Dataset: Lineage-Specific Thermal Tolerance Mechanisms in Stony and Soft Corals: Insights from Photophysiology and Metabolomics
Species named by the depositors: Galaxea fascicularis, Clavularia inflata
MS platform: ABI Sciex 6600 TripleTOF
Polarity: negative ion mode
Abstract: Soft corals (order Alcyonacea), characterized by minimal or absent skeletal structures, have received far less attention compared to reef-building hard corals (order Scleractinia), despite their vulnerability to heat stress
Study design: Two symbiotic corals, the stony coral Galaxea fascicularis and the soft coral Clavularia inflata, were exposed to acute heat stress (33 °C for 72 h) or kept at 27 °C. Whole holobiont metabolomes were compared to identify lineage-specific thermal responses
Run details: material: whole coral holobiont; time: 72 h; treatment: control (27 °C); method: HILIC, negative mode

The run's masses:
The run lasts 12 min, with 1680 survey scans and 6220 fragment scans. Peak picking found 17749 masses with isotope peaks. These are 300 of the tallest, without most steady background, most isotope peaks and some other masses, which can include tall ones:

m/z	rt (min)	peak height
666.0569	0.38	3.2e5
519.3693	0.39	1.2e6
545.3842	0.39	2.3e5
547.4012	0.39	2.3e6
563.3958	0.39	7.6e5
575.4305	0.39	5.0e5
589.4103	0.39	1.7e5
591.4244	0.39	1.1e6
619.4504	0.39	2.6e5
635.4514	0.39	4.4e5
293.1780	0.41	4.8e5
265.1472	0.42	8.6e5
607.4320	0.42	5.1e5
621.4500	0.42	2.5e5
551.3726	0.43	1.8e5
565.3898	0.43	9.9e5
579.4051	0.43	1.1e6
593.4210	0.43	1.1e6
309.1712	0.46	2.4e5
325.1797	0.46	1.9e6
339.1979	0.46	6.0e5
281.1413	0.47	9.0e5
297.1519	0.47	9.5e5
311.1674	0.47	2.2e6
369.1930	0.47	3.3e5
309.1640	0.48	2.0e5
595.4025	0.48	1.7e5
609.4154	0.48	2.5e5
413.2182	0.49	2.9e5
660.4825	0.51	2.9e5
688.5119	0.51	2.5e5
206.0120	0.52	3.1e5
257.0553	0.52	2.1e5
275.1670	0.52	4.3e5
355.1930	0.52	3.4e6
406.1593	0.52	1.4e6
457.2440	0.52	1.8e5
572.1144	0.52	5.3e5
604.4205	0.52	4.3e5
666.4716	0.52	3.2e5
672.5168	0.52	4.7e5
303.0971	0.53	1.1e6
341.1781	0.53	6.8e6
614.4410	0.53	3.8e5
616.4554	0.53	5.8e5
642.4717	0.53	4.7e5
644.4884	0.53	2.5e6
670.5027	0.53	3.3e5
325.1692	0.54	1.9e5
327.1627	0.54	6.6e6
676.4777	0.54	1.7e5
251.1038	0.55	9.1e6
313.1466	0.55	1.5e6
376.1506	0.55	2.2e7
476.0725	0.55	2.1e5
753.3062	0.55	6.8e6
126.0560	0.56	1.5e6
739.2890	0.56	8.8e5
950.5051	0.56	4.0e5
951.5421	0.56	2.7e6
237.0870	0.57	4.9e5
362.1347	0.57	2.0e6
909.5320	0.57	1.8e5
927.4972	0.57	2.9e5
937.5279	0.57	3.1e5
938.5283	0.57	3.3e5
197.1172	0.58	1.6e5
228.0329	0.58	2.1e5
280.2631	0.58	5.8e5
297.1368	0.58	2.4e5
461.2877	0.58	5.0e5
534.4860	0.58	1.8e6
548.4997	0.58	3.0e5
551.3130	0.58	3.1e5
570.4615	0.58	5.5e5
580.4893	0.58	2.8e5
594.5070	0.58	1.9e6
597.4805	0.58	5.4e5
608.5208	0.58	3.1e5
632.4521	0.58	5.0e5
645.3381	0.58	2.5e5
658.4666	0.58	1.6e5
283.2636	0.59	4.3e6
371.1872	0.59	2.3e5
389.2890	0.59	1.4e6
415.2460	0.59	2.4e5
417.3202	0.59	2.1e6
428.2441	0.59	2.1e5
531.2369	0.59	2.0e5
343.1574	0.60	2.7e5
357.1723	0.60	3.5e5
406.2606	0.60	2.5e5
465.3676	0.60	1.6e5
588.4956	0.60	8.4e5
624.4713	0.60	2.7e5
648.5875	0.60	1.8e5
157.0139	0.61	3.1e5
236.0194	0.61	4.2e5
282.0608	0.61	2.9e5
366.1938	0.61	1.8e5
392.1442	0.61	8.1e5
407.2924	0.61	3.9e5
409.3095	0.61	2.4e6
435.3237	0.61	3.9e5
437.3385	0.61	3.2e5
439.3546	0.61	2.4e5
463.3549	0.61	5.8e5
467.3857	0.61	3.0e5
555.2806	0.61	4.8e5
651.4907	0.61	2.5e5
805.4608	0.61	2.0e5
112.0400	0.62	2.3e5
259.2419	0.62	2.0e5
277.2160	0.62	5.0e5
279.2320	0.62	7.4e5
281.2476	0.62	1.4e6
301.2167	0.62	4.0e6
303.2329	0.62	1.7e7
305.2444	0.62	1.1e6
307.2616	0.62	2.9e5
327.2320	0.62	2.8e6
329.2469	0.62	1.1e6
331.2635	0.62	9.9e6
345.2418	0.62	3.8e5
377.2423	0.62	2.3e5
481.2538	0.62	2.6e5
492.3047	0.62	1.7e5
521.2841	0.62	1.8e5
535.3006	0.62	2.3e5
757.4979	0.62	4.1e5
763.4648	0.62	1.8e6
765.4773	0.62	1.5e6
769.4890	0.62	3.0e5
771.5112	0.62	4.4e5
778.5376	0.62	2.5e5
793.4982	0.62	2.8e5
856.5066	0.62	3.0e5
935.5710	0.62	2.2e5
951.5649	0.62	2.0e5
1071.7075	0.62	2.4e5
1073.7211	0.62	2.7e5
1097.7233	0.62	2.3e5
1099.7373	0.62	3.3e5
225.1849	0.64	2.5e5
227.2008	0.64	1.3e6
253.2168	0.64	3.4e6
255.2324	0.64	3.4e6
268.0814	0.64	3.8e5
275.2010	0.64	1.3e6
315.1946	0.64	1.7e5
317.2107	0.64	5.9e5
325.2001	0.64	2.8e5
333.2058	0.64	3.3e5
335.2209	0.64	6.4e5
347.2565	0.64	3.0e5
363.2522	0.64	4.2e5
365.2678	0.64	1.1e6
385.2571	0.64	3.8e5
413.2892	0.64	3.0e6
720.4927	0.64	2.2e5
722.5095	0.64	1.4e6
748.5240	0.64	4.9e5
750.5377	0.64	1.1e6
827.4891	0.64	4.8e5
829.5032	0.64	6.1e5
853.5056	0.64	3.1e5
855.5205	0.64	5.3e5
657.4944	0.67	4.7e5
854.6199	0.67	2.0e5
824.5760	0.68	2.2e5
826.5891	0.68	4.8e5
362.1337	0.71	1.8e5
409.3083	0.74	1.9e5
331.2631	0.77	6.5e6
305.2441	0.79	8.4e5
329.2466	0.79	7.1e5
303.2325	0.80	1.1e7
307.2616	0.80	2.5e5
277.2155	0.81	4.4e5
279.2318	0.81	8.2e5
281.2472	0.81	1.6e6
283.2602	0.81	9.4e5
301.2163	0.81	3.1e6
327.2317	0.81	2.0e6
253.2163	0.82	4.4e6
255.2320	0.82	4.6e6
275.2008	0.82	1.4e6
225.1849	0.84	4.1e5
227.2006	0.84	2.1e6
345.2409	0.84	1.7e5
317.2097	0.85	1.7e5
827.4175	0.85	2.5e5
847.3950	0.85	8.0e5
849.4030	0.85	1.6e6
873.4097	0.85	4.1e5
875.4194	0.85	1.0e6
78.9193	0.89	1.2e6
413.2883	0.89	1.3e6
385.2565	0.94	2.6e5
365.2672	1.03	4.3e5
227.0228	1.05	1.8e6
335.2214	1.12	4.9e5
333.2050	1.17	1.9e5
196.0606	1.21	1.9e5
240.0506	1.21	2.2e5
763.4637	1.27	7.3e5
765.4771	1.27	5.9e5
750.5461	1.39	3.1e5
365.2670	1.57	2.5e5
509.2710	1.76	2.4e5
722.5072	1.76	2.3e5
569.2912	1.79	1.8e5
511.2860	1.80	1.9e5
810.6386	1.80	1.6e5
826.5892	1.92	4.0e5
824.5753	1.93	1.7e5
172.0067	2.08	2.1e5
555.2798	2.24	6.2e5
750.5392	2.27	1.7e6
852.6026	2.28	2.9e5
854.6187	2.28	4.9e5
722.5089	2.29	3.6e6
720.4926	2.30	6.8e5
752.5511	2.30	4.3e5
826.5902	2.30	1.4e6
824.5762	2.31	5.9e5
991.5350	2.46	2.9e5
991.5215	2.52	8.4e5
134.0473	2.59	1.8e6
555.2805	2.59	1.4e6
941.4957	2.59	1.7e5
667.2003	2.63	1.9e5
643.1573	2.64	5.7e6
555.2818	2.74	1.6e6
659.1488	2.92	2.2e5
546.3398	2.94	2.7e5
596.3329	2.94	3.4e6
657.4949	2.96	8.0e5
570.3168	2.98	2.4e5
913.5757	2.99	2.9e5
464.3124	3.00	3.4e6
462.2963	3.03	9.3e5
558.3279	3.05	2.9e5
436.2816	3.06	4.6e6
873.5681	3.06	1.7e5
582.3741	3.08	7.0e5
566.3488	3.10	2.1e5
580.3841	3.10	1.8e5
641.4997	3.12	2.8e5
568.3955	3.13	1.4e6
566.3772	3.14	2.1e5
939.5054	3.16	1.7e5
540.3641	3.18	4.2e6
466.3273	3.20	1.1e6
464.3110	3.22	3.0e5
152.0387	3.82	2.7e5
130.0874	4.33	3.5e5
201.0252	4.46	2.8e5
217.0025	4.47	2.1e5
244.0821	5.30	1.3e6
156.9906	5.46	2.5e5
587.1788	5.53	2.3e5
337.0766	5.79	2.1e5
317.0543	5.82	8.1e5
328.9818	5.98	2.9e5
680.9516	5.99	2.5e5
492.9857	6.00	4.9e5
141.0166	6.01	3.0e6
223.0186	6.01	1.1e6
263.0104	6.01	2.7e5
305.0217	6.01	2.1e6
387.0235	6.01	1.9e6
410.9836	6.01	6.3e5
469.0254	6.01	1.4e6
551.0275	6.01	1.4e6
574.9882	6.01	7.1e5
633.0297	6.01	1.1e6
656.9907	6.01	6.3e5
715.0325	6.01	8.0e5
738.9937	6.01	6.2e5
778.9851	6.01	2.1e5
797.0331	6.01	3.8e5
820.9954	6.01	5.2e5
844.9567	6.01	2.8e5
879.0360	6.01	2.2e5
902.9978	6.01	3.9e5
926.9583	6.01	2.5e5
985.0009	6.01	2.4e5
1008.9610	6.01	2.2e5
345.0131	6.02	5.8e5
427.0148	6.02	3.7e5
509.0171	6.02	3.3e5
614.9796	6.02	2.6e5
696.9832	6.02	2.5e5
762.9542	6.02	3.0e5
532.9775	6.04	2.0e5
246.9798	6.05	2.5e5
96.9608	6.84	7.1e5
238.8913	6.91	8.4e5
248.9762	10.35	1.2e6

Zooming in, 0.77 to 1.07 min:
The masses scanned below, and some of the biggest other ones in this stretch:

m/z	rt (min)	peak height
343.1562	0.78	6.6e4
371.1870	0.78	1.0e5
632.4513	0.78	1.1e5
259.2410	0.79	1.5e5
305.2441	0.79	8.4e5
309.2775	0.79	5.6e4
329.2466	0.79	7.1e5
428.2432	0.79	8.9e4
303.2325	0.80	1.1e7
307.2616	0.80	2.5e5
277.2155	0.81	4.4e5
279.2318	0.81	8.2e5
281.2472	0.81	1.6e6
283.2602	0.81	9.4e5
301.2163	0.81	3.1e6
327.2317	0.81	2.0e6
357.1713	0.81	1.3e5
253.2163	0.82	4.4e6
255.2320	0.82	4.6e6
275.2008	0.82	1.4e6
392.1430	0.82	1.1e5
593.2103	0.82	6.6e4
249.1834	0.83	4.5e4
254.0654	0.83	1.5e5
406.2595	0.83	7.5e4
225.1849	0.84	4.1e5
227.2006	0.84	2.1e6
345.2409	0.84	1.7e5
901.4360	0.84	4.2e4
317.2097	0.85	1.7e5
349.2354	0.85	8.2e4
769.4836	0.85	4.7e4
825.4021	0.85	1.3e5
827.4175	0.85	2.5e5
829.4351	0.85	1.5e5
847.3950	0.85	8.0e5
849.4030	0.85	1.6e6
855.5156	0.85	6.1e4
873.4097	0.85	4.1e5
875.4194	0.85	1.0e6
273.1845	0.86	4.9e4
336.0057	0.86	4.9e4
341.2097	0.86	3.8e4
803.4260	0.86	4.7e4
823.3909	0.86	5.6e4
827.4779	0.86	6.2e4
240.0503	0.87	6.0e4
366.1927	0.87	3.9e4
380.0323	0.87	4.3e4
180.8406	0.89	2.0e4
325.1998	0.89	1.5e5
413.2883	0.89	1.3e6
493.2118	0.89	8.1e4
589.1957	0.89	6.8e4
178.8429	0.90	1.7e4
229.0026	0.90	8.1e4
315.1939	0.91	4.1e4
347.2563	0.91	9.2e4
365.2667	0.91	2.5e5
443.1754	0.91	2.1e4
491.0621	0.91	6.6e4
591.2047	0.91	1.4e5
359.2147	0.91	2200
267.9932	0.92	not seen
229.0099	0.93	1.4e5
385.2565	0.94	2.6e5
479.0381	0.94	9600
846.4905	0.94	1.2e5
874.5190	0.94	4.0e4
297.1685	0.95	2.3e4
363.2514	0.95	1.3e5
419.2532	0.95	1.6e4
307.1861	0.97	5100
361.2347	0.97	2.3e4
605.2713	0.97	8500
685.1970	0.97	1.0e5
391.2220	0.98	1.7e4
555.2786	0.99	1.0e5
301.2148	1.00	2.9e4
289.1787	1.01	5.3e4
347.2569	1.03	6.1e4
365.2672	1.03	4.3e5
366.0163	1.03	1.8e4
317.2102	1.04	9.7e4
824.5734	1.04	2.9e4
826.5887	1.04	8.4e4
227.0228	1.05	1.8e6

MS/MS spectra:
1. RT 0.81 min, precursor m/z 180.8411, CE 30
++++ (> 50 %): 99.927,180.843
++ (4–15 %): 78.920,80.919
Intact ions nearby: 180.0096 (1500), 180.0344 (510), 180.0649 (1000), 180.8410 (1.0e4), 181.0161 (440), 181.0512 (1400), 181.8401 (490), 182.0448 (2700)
Reads as inorganic or metal-containing ion.

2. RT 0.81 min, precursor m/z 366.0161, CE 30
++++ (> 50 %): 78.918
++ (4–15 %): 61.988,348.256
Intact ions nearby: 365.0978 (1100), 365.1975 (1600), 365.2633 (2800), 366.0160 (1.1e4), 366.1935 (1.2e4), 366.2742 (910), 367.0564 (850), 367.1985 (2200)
Candidate ion formulas, none certain: C12H17BrNO7-, score 0.16. The spectrum may be mixed.

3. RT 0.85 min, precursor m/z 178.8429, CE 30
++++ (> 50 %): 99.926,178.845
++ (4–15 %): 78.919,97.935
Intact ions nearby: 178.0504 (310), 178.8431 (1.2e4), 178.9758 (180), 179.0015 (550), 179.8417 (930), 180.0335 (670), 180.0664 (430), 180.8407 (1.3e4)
Reads as inorganic or metal-containing ion.

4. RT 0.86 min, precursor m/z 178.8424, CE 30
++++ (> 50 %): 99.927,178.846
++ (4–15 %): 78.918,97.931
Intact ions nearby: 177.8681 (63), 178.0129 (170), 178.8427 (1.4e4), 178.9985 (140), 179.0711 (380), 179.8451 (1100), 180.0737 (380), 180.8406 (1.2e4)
Reads as inorganic or metal-containing ion.

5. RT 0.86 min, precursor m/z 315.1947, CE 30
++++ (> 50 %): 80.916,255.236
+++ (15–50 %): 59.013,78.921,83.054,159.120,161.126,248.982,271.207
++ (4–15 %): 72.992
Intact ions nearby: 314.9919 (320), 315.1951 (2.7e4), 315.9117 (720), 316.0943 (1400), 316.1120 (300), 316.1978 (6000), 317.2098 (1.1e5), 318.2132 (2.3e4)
Best ion formula, uncertain: C20H27O3-. Some main peaks are unassigned, so the spectrum may be mixed.

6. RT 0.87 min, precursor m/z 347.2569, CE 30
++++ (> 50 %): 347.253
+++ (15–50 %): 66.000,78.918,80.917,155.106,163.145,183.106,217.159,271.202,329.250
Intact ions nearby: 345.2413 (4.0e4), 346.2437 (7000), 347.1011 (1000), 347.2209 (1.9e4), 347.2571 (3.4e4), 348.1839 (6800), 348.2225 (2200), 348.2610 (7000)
Precursor loses H2O to 329.250.

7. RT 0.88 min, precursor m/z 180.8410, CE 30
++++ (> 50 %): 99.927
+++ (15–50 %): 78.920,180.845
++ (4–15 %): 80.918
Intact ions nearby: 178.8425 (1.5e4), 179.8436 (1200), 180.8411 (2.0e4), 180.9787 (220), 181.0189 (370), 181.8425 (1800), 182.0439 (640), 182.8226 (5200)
Reads as inorganic or metal-containing ion.

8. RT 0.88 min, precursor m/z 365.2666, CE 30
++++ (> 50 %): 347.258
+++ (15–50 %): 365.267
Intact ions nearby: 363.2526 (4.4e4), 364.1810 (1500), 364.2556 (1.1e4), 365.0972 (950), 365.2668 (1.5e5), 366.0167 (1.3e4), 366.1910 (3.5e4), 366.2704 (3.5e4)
C22H37O4-; most likely C22H38O4 as [M-H]-. No structure assigned.
Assigned peaks: m/z 365.267 C22H37O4- (precursor); m/z 347.258 C22H35O3- (H2O lost)

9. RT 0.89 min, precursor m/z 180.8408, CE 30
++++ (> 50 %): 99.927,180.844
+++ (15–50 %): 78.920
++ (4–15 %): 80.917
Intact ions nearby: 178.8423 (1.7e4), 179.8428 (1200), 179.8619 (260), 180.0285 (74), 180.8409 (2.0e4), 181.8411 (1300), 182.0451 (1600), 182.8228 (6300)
Reads as inorganic or metal-containing ion.

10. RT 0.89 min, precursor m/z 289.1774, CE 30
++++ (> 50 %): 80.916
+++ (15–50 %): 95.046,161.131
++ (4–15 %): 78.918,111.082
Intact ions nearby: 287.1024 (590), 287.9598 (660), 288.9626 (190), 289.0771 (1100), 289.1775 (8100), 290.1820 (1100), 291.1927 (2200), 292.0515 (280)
The ion is C18H25O3-. This scan alone may not settle the call. Some main peaks are unassigned, so the spectrum may be mixed.

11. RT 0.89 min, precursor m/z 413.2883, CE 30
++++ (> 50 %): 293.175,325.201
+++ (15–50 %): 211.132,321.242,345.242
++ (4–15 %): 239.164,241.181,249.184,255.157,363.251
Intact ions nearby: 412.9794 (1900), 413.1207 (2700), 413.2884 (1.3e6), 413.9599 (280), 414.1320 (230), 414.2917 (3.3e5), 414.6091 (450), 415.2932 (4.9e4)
Best ion formula, uncertain: C23H41O6-.
Assigned peaks: m/z 363.251 C22H35O4-; m/z 345.242 C22H33O3-; m/z 325.201 C18H29O5- (C5H12O lost); m/z 321.242 C20H33O3- (C3H8O3 lost); m/z 255.157 C14H23O4-; m/z 249.184 C16H25O2-; m/z 241.181 C14H25O3-; m/z 239.164 C14H23O3-; m/z 211.132 C12H19O3-

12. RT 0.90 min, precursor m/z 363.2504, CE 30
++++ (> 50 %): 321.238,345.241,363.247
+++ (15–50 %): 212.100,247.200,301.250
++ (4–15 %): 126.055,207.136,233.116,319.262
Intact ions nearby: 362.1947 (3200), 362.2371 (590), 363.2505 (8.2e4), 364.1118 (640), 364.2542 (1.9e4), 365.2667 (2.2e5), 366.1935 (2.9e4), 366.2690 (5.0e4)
Precursor loses H2O to 345.241, CO2 to 319.262. Candidate ion formulas, none certain: C17H35N2O6-, score 0.71. If right, neutral C17H36N2O6, [M-H]-. Assuming C17H35N2O6-: fragments: 345.241 C17H33N2O5-, 321.238 C15H33N2O5-, 319.262 C16H35N2O4-, 301.250 C16H33N2O3-, 247.200 C12H27N2O3-, 233.116 C9H17N2O5-, 207.136 C8H19N2O4-, 126.055 C6H8NO2-.

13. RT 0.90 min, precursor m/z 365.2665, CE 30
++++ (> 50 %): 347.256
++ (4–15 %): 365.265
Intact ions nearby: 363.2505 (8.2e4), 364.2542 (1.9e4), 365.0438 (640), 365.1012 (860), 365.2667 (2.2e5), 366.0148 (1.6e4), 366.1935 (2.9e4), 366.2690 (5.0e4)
The ion is C22H37O4-.
Assigned peaks: m/z 365.265 C22H37O4- (precursor); m/z 347.256 C22H35O3- (H2O lost)

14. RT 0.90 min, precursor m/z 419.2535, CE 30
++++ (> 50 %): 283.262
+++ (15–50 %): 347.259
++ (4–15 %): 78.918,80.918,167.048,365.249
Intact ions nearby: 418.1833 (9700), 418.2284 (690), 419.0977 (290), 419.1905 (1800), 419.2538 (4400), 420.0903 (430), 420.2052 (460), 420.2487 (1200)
Best ion formula, uncertain: C21H40O6P-.
Chance of each structure for C21H41O6P [M-H]-: CPA(18:0/0:0), CCCCCCCCCCCCCCCCCC(=O)OCC1COP(=O)(O)O1, p=46%; something else, p=54%
Assigned peaks: m/z 365.249 C18H38O5P- (C3H2O lost); m/z 283.262 C18H35O2-

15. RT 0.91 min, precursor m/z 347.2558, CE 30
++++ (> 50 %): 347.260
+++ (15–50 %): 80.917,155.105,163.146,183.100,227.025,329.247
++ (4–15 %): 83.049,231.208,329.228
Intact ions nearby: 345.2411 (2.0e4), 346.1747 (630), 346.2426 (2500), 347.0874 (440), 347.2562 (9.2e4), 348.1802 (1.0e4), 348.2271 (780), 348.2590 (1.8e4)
Appears at about the same time as scan 8, which has this ion among its fragments, so it may be a piece formed before the scan. From this scan alone: Best ion formula, uncertain: C22H35O3-. This scan alone may not settle the call.

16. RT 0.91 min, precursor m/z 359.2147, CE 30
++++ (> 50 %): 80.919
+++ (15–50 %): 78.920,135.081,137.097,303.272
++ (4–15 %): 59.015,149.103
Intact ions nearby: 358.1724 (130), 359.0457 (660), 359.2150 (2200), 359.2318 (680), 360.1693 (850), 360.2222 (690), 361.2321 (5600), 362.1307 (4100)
Best ion formula, uncertain: C20H32NaO4-. This ion alone may not settle the call. Some main peaks are unassigned, so the spectrum may be mixed.

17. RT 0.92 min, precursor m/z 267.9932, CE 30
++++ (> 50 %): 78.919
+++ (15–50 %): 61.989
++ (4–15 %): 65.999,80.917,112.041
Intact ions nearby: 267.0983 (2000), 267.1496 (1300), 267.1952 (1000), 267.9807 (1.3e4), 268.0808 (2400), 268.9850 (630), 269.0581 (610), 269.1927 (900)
Candidate ion formulas, none certain: C11H11BrNO2-, score 0.09.

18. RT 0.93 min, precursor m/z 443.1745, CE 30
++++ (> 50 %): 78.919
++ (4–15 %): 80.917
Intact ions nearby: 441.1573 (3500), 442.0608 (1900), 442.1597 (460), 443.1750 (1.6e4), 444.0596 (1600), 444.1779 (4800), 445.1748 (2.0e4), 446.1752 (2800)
Best ion formula, uncertain: C22H36BrO4-.
Assigned peaks: m/z 78.919 Br-

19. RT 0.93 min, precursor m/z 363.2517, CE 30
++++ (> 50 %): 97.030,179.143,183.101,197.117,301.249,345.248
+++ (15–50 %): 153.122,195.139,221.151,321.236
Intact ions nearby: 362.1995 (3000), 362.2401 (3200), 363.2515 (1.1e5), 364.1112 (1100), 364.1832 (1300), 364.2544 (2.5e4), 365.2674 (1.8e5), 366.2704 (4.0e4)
Best ion formula, uncertain: C22H35O4-.
Assigned peaks: m/z 301.249 C21H33O- (CH2O3 lost); m/z 197.117 C11H17O3-; m/z 195.139 C12H19O2-; m/z 183.101 C10H15O3-; m/z 179.143 C12H19O-; m/z 97.030 C5H5O2-

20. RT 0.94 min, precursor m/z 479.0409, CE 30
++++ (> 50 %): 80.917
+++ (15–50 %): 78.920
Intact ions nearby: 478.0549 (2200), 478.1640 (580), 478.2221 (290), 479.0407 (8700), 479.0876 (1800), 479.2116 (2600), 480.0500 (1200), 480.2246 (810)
Reads as inorganic or metal-containing ion.

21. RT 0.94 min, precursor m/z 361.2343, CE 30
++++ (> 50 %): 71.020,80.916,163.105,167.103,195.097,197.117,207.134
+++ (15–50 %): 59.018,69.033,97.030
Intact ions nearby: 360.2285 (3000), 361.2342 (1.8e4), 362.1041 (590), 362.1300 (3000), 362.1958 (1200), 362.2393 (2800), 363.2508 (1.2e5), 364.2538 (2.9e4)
The ion is C22H33O4-. This scan alone may not settle the call. Some main peaks are unassigned, so the spectrum may be mixed.

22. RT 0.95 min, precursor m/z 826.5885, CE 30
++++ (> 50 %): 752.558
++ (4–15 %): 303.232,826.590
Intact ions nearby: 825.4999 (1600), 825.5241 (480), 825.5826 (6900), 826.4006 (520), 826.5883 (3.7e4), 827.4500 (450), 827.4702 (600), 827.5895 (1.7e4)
The ion is C46H85NO9P-.
Assigned peaks: m/z 826.590 C46H85NO9P- (precursor); m/z 303.232 C20H31O2-

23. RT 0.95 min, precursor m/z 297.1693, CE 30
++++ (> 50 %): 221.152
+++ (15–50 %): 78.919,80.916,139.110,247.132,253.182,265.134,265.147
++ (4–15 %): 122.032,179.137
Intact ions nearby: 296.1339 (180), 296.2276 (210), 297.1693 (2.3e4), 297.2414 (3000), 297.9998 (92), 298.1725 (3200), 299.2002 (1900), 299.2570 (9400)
C16H25O5-; most likely C16H26O5 as [M-H]-. No structure assigned. This scan alone may not settle the call.
Chance of each structure for C16H26O5 [M-H]-: 9-(2-methoxy-3,4-dimethyl-5-oxofuran-2-yl)nonanoic acid, COC1(CCCCCCCCC(=O)O)OC(=O)C(C)=C1C (in silico), p=12%; something else, p=88%
Assigned peaks: m/z 265.147 C15H21O4- (CH4O lost); m/z 253.182 C15H25O3- (CO2 lost); m/z 247.132 C15H19O3-; m/z 221.152 C14H21O2- (C2H4O3 lost)

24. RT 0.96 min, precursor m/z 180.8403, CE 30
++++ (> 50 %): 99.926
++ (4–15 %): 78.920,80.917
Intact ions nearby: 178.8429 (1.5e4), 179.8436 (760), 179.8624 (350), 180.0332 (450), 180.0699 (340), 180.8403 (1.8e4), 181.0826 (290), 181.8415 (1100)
Reads as inorganic or metal-containing ion.

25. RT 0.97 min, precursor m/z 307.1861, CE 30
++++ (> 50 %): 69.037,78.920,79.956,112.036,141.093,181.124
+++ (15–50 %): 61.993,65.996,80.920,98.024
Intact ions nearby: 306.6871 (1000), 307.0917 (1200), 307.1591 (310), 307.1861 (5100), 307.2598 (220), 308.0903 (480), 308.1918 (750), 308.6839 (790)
Best ion formula, uncertain: C18H27O4-. This scan alone may not settle the call.

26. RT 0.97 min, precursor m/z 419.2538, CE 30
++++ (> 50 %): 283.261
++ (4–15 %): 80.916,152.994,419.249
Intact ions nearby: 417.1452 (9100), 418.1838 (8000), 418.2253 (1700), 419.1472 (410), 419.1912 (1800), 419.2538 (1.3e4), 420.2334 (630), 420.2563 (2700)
Best ion formula, uncertain: C21H40O6P-.
Chance of each structure for C21H41O6P [M-H]-: CPA(18:0/0:0), CCCCCCCCCCCCCCCCCC(=O)OCC1COP(=O)(O)O1, p=46%; something else, p=54%
Assigned peaks: m/z 283.261 C18H35O2-; m/z 152.994 C3H6O5P-

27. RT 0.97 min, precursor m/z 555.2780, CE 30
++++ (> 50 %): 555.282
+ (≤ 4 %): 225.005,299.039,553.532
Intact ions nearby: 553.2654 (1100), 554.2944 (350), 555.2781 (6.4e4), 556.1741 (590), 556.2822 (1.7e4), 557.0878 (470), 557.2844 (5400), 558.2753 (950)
Best ion formula, uncertain: C25H47O11S-.

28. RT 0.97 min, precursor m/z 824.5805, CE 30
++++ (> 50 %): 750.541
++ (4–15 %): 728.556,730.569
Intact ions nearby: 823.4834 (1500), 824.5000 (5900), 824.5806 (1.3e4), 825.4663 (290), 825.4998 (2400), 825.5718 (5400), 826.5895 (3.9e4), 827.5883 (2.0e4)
A weak lead: PC O-36:5, C44H80NO7P, [M+CH3COO]-.
Assigned peaks: m/z 750.541 C43H77NO7P- (C3H6O2 lost); m/z 728.556 C41H79NO7P- (C5H4O2 lost)

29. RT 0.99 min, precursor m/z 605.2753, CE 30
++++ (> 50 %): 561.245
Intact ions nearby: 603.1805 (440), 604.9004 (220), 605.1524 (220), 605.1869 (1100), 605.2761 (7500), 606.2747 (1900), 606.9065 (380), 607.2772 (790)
Candidate ion formulas, none certain: C23H45N2O16-, score 0.16.

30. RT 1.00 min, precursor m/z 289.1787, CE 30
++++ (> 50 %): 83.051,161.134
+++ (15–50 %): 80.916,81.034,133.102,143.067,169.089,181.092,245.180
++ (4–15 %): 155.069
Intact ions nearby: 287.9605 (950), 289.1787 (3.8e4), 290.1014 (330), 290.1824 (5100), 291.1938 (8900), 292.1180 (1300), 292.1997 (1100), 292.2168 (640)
A weak lead: FA 18:5;O, C18H26O3, [M-H]-.
Assigned peaks: m/z 161.134 C12H17-; m/z 155.069 C8H11O3-; m/z 133.102 C10H13-; m/z 83.051 C5H7O-; m/z 81.034 C5H5O-

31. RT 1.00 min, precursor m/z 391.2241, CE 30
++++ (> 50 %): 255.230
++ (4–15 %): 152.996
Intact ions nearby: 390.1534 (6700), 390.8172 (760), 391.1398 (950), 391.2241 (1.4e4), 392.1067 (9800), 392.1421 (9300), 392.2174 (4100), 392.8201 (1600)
Candidate ion formulas, none certain: C19H36O6P-, score 0.56. If right, neutral C19H37O6P, [M-H]-. Assuming C19H36O6P-: fragment formulas: 255.230 C16H31O2-, 152.996 C3H6O5P-.

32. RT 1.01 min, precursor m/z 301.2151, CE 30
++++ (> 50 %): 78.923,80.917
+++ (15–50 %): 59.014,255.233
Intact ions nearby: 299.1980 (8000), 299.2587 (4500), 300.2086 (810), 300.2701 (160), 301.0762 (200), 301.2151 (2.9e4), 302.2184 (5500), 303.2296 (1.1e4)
Best ion formula, uncertain: C20H29O2-. This scan alone may not settle the call. Some main peaks are unassigned, so the spectrum may be mixed.

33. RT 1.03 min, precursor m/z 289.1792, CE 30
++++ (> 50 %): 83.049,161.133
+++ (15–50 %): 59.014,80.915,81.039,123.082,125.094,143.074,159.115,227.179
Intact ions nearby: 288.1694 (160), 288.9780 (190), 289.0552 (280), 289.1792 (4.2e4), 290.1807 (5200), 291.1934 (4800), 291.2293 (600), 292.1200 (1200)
The ion is C18H25O3-. This scan alone may not settle the call.
Assigned peaks: m/z 227.179 C17H23- (CH2O3 lost); m/z 161.133 C12H17-; m/z 123.082 C8H11O-; m/z 83.049 C5H7O-; m/z 59.014 C2H3O2-

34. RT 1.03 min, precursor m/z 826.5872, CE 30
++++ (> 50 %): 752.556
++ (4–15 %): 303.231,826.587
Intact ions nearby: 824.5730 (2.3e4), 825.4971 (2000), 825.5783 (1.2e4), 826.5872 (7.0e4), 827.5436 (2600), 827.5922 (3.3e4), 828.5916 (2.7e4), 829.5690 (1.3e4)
C46H85NO9P-; most likely C44H82NO7P as [M+CH3COO]-. No structure assigned.
Assigned peaks: m/z 826.587 C46H85NO9P- (precursor); m/z 752.556 C43H79NO7P- (C3H6O2 lost); m/z 303.231 C20H31O2-

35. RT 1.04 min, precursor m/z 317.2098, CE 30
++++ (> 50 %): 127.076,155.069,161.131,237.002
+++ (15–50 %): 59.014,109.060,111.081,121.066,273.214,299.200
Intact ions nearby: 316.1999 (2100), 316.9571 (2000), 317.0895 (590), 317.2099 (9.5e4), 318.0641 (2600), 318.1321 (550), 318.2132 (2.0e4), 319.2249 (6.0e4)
The ion is C20H29O3-. Some main peaks are unassigned, so the spectrum may be mixed.

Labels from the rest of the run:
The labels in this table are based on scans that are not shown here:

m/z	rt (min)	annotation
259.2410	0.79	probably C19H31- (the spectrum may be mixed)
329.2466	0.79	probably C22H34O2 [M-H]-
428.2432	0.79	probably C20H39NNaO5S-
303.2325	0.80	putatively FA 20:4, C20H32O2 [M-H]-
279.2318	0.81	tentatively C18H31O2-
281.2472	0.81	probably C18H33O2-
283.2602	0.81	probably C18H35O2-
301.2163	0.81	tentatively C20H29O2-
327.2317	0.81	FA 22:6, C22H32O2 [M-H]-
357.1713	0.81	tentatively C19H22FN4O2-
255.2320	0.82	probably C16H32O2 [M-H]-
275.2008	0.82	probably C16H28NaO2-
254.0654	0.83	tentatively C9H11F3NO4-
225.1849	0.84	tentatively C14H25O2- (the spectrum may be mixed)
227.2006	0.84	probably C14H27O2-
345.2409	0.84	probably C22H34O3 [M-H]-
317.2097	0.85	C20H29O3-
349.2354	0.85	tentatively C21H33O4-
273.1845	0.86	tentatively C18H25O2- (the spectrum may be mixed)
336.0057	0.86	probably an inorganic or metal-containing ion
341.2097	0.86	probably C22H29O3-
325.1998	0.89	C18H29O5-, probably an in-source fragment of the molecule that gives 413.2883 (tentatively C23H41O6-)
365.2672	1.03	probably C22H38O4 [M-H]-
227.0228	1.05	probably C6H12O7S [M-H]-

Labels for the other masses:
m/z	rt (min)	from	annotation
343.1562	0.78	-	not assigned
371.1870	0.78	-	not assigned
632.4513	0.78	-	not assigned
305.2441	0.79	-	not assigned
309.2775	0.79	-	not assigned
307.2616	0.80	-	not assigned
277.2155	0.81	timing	probably [M+Na-2H]- of the molecule that gives 255.2320 (C16H32O2)
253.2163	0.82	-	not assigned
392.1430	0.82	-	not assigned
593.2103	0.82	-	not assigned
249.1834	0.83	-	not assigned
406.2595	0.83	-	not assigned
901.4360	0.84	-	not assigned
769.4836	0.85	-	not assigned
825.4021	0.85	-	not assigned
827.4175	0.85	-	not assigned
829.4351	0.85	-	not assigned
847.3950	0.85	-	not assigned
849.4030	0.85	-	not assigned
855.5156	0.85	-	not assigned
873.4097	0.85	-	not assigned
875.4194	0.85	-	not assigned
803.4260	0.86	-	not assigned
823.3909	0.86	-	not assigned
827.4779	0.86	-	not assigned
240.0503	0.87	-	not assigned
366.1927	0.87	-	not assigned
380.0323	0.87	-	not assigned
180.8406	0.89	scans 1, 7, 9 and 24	probably an inorganic or metal-containing ion
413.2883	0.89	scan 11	tentatively C23H41O6-
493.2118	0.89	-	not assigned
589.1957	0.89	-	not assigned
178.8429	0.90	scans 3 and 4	probably an inorganic or metal-containing ion
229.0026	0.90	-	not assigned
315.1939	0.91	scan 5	tentatively C20H27O3- (the spectrum may be mixed)
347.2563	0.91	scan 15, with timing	C22H35O3-, probably an in-source fragment of the molecule that gives 365.2667 (C22H38O4)
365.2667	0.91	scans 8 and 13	probably C22H38O4 [M-H]-
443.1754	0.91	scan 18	tentatively C22H36BrO4-
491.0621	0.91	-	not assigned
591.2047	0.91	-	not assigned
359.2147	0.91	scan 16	tentatively C20H32NaO4- (the spectrum may be mixed)
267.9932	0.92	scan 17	not assigned
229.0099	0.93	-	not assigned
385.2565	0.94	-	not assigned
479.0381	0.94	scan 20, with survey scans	probably an isotope peak of 477.0454
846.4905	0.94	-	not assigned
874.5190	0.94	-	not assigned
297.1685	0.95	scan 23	probably C16H26O5 [M-H]-
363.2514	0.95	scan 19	tentatively C22H35O4-
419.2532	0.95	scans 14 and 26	tentatively C21H40O6P-
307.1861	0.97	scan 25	tentatively C18H27O4-
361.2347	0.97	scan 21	probably C22H33O4- (the spectrum may be mixed)
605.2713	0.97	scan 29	not assigned
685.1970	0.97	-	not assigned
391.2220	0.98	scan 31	not assigned
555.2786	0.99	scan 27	tentatively C25H47O11S-
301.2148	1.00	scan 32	tentatively C20H29O2- (the spectrum may be mixed)
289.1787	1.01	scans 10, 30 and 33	tentatively FA 18:5;O, C18H26O3 [M-H]-
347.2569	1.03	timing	probably [M-H-H2O]- of the molecule that gives 365.2672 (C22H38O4)
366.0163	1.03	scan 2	not assigned
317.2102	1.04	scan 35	probably C20H29O3- (the spectrum may be mixed)
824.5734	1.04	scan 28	tentatively PC O-36:5, C44H80NO7P [M+CH3COO]-
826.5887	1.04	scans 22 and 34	probably C44H82NO7P [M+CH3COO]-

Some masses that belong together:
- At 0.82 min, 2 masses probably come from one molecule, C16H32O2: 255.2320 [M-H]- and 277.2155 [M+Na-2H]-.
- At 0.91 min, 2 masses probably come from one molecule, C22H38O4: 365.2667 [M-H]- and 347.2563 fragment.
- At 1.03 min, 2 masses probably come from one molecule, C22H38O4: 365.2672 [M-H]- and 347.2569 [M-H-H2O]-.